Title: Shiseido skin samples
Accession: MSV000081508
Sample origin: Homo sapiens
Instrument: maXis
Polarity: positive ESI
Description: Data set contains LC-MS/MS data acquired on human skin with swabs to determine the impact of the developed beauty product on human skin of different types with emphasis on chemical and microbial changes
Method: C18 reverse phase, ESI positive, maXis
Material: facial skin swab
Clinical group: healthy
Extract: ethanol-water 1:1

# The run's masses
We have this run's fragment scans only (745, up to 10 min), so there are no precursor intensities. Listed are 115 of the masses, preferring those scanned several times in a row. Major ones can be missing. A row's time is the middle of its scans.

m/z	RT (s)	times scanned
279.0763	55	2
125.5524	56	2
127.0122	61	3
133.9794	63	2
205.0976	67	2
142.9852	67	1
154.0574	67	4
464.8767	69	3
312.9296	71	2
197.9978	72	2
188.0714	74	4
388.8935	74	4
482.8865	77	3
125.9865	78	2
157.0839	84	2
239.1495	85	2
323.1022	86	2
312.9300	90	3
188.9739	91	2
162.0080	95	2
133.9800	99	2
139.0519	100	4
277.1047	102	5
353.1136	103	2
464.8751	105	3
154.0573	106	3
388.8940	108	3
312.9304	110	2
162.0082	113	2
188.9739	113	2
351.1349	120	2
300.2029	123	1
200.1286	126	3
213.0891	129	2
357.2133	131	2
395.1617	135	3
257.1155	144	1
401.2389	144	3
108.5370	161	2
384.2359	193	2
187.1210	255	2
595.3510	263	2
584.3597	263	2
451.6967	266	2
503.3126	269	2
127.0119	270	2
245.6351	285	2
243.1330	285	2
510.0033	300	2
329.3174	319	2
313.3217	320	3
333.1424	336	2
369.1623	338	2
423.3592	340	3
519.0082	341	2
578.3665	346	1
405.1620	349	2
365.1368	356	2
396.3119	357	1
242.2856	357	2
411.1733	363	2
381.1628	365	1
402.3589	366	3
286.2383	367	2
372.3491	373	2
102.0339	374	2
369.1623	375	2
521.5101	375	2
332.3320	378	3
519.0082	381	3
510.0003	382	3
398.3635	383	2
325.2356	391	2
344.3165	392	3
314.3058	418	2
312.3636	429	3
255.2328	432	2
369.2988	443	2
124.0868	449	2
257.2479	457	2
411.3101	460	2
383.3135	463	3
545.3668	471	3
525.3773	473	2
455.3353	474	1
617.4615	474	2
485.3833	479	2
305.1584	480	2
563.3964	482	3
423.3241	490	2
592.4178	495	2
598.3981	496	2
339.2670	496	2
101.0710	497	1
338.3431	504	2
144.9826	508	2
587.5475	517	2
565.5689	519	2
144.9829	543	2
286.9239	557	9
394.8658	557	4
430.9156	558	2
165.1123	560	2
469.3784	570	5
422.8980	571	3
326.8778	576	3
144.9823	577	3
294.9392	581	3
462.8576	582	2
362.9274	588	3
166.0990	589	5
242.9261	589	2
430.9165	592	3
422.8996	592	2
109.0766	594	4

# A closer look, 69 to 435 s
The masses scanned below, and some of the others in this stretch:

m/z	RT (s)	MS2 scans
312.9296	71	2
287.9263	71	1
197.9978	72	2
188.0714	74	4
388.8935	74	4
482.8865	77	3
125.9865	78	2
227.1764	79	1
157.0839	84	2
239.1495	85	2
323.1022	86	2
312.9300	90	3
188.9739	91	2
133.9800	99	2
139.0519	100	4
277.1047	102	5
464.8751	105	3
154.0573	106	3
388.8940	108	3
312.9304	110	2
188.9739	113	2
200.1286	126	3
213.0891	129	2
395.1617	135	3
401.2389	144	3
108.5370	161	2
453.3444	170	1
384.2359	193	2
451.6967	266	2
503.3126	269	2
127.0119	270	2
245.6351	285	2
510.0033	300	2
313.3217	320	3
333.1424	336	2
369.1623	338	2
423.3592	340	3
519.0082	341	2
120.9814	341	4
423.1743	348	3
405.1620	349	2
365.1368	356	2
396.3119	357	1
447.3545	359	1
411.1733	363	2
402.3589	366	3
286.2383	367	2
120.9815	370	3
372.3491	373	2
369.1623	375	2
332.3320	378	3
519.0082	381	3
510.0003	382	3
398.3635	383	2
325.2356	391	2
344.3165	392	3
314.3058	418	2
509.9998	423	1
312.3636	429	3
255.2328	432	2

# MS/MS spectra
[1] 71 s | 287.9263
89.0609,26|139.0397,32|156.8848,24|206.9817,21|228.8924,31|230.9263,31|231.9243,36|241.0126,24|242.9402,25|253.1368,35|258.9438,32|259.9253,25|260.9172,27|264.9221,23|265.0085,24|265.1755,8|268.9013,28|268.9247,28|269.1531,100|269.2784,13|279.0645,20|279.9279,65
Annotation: Losses from the precursor: HCN to 260.9172.

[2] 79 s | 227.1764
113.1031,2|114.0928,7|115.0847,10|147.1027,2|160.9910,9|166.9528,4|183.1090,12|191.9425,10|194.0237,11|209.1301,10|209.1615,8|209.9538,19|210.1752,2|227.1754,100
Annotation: The ion is C12H23N2O2+. A better scan would help confirm this.

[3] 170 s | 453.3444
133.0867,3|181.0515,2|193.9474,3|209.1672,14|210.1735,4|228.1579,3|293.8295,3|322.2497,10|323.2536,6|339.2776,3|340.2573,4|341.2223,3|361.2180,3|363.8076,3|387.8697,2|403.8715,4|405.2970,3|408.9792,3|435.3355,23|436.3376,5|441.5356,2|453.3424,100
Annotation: The ion is C24H45N4O4+. A better scan would help confirm this.
Assigned peaks:
- 209.1672 = C12H21N2O+
- 228.1579 = C12H22NO3+
- 340.2573 = C18H34N3O3+ (C6H11NO lost)
- 341.2223 = C16H29N4O4+ (C8H16 lost)
- 435.3355 = C24H43N4O3+ (H2O lost)
- 453.3424 = C24H45N4O4+ (precursor)

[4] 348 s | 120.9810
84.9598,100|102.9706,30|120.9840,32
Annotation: Likely inorganic or metal-containing ion. A better scan would help confirm this.

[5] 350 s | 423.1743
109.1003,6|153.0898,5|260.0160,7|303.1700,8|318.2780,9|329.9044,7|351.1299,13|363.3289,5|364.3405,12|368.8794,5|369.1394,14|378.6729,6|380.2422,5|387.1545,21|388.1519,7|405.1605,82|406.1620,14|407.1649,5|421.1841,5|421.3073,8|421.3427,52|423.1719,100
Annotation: Losses from the precursor: H2O to 405.1605, 2 H2O to 387.1545, 3 H2O to 369.1394.

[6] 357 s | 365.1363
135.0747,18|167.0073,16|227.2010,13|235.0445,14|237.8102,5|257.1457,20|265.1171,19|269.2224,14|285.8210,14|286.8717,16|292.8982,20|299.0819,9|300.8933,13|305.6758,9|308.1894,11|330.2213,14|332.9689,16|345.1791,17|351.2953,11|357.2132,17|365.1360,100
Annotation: Tentative composition C20H22NaO5+. Another ion of the same compound would help confirm this. Some main peaks are unassigned, so the spectrum may be mixed.

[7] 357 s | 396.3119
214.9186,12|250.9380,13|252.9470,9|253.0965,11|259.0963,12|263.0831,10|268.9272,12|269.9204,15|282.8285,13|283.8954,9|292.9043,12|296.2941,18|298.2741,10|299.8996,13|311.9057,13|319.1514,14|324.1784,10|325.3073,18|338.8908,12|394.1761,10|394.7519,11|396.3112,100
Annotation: Tentative composition C23H42NO4+. Some main peaks are unassigned, so the spectrum may be mixed.

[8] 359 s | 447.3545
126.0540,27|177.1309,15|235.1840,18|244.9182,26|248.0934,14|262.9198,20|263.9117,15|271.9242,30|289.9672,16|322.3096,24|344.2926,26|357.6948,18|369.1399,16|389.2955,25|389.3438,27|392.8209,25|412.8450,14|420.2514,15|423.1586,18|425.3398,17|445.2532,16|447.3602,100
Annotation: The ion is C25H48N2NaO3+. Another ion of the same compound would help confirm this. Some main peaks are unassigned, so the spectrum may be mixed.

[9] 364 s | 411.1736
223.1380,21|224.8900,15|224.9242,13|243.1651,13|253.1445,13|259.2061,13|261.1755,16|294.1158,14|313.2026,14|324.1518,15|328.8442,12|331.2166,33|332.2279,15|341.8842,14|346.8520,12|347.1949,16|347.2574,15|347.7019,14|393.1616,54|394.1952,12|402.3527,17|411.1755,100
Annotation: Losses from the precursor: H2O to 393.1616, SO3 to 331.2166. Formula candidates: C23H27N2O3S+ 0.21.

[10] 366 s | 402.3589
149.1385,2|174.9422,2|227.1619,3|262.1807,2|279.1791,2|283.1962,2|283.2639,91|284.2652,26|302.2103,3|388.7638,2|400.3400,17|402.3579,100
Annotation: Tentatively 2-hexadecanoyloxyethyl-bis(2-hydroxyethyl)-methylazanium, CCCCCCCCCCCCCCCC(=O)OCC[N+](C)(CCO)CCO or a related isomer (C23H48NO4, [M]+). A better scan would help confirm this.
Assigned peaks:
- 283.2639 = C18H35O2+ (C5H13NO2 lost)
- 402.3579 = C23H48NO4+ (precursor)

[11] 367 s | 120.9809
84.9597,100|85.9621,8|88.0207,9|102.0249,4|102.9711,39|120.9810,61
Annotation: Probably not a sample metabolite as such: calcium adduct ion, CaCH5O4+. A better scan would help confirm this.

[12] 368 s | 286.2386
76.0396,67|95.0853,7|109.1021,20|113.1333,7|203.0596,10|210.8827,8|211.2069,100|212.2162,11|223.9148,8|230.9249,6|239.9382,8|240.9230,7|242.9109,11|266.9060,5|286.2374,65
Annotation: Likely Gly-C14:0, CCCCCCCCCCCCCC(=O)NCC(=O)O or a close isomer (C16H31NO3, [M+H]+). Likely class: Carboxylic acids and derivatives.
Assigned peaks:
- 76.0396 = C2H6NO2+
- 95.0853 = C7H11+ (C9H21NO3 lost)
- 109.1021 = C8H13+ (C8H19NO3 lost)
- 113.1333 = C8H17+ (C8H15NO3 lost)
- 211.2069 = C14H27O+ (C2H5NO2 lost)
- 286.2374 = C16H32NO3+ (precursor)

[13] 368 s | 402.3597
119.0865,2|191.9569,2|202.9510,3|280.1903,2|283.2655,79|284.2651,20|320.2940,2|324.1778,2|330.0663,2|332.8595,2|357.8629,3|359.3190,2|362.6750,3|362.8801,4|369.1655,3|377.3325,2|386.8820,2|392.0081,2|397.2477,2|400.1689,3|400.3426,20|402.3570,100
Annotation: Tentatively 2-hexadecanoyloxyethyl-bis(2-hydroxyethyl)-methylazanium, CCCCCCCCCCCCCCCC(=O)OCC[N+](C)(CCO)CCO or a related isomer (C23H48NO4, [M]+). A better scan would help confirm this.
Assigned peaks:
- 283.2655 = C18H35O2+ (C5H13NO2 lost)
- 402.3570 = C23H48NO4+ (precursor)

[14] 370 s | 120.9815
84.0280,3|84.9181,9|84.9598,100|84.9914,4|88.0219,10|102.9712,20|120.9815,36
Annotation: Likely inorganic or metal-containing ion. A better scan would help confirm this.

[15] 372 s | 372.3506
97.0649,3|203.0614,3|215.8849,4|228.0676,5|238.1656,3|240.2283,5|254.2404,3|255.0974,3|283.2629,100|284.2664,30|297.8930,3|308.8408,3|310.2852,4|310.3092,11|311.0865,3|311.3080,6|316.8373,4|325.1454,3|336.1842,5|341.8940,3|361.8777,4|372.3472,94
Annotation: Tentatively 2-hexadecanoyloxyethyl-(2-hydroxyethyl)-dimethylazanium, CCCCCCCCCCCCCCCC(=O)OCC[N+](C)(C)CCO or a related isomer (C22H46NO3, [M]+). Likely class: Organonitrogen compounds.
Assigned peaks:
- 283.2629 = C18H35O2+ (C4H11NO lost)
- 310.3092 = C20H40NO+ (C2H6O2 lost)
- 372.3472 = C22H46NO3+ (precursor)

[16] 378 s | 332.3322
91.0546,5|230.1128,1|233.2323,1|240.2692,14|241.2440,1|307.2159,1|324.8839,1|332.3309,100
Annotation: Tentatively Benzyl-dimethyl-tetradecylammonium, CCCCCCCCCCCCCC[N+](C)(C)Cc1ccccc1 or a related isomer (C23H42N, [M]+). Likely class: Benzene and substituted derivatives.
Assigned peaks:
- 91.0546 = C7H7+
- 240.2692 = C16H34N+ (C7H8 lost)
- 332.3309 = C23H42N+ (precursor)

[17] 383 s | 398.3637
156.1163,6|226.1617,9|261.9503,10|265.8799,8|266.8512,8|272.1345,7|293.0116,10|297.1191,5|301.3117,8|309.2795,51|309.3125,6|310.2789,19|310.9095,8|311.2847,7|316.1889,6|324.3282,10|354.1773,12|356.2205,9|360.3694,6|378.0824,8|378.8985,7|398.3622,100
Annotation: Tentative composition C24H48NO3+. A better scan would help confirm this.

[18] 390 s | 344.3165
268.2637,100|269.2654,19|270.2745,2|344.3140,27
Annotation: Tentative composition C20H42NO3+. A better scan would help confirm this.
Assigned peaks:
- 268.2637 = C17H34NO+ (C3H8O2 lost)
- 344.3140 = C20H42NO3+ (precursor)

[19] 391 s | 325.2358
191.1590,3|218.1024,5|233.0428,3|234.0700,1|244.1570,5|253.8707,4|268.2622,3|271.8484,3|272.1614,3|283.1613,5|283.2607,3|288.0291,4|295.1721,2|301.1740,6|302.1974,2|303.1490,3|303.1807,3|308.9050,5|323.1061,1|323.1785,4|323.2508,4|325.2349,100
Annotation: Tentative composition C17H34NaO4+. Another ion of the same compound would help confirm this.

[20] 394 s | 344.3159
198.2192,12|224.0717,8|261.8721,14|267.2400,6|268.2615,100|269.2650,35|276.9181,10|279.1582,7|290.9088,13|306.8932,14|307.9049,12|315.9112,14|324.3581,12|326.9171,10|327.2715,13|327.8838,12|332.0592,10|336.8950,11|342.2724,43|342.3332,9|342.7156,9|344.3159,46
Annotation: Tentative composition C20H42NO3+. Some main peaks are unassigned, so the spectrum may be mixed.

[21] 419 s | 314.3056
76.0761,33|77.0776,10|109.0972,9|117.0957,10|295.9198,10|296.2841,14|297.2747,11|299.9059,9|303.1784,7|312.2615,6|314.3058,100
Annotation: C19H40NO2+; most likely C19H39NO2 as [M+H]+. No structure assigned.

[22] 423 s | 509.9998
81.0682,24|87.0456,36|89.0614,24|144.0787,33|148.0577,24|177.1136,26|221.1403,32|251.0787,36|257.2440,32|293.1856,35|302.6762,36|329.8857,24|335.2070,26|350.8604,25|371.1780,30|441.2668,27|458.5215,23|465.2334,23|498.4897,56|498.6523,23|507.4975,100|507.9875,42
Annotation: No annotation.

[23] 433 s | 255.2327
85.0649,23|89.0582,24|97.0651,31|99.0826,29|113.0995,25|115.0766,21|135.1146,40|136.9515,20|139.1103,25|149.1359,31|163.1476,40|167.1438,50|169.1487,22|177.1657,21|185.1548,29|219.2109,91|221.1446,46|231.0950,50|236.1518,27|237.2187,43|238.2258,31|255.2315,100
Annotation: The ion is C16H31O2+.

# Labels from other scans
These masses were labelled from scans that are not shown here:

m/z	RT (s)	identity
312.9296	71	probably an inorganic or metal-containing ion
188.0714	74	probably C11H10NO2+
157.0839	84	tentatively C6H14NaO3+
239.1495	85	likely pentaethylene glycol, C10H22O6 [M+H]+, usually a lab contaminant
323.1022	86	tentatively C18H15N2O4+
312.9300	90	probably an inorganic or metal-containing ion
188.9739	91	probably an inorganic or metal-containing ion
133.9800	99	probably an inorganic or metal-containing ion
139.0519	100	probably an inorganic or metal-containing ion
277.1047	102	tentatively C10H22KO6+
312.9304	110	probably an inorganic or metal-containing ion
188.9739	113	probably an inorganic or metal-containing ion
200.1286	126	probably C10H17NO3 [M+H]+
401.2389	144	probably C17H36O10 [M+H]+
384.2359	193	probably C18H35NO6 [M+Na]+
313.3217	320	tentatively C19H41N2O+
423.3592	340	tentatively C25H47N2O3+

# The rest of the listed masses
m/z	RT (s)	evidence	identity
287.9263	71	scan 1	unassigned
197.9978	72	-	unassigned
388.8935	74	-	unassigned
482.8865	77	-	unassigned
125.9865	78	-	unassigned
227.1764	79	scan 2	probably C12H23N2O2+
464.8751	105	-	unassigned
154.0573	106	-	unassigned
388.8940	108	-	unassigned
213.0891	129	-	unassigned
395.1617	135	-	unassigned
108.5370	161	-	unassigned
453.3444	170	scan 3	probably C24H45N4O4+
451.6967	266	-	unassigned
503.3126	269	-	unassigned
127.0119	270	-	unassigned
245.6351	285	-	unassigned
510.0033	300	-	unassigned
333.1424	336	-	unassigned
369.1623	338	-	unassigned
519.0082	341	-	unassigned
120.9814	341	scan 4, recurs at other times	probably an inorganic or metal-containing ion (perhaps background, or a peak's tail)
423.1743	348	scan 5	unassigned
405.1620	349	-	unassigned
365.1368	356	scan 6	tentatively C20H22NaO5+ (the spectrum may be mixed)
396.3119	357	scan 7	tentatively C23H42NO4+ (the spectrum may be mixed)
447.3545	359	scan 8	probably C25H48N2NaO3+ (the spectrum may be mixed)
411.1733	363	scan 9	unassigned
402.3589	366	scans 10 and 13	tentatively 2-hexadecanoyloxyethyl-bis(2-hydroxyethyl)-methylazanium or an isomer, C23H48NO4 [M]+, usually a lab contaminant
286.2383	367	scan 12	likely Gly-C14:0 or an isomer, C16H31NO3 [M+H]+
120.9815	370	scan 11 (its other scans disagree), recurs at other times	probably a calcium adduct ion (perhaps background, or a peak's tail)
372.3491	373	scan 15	tentatively 2-hexadecanoyloxyethyl-(2-hydroxyethyl)-dimethylazanium or an isomer, C22H46NO3 [M]+
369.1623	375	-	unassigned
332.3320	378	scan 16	tentatively Benzyl-dimethyl-tetradecylammonium or an isomer, C23H42N [M]+, usually a lab contaminant
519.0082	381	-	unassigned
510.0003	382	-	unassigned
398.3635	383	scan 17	tentatively C24H48NO3+
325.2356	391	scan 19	tentatively C17H34NaO4+
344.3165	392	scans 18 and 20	tentatively C20H42NO3+
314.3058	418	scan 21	probably C19H39NO2 [M+H]+
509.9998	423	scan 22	unassigned
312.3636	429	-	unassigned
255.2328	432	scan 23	probably C16H31O2+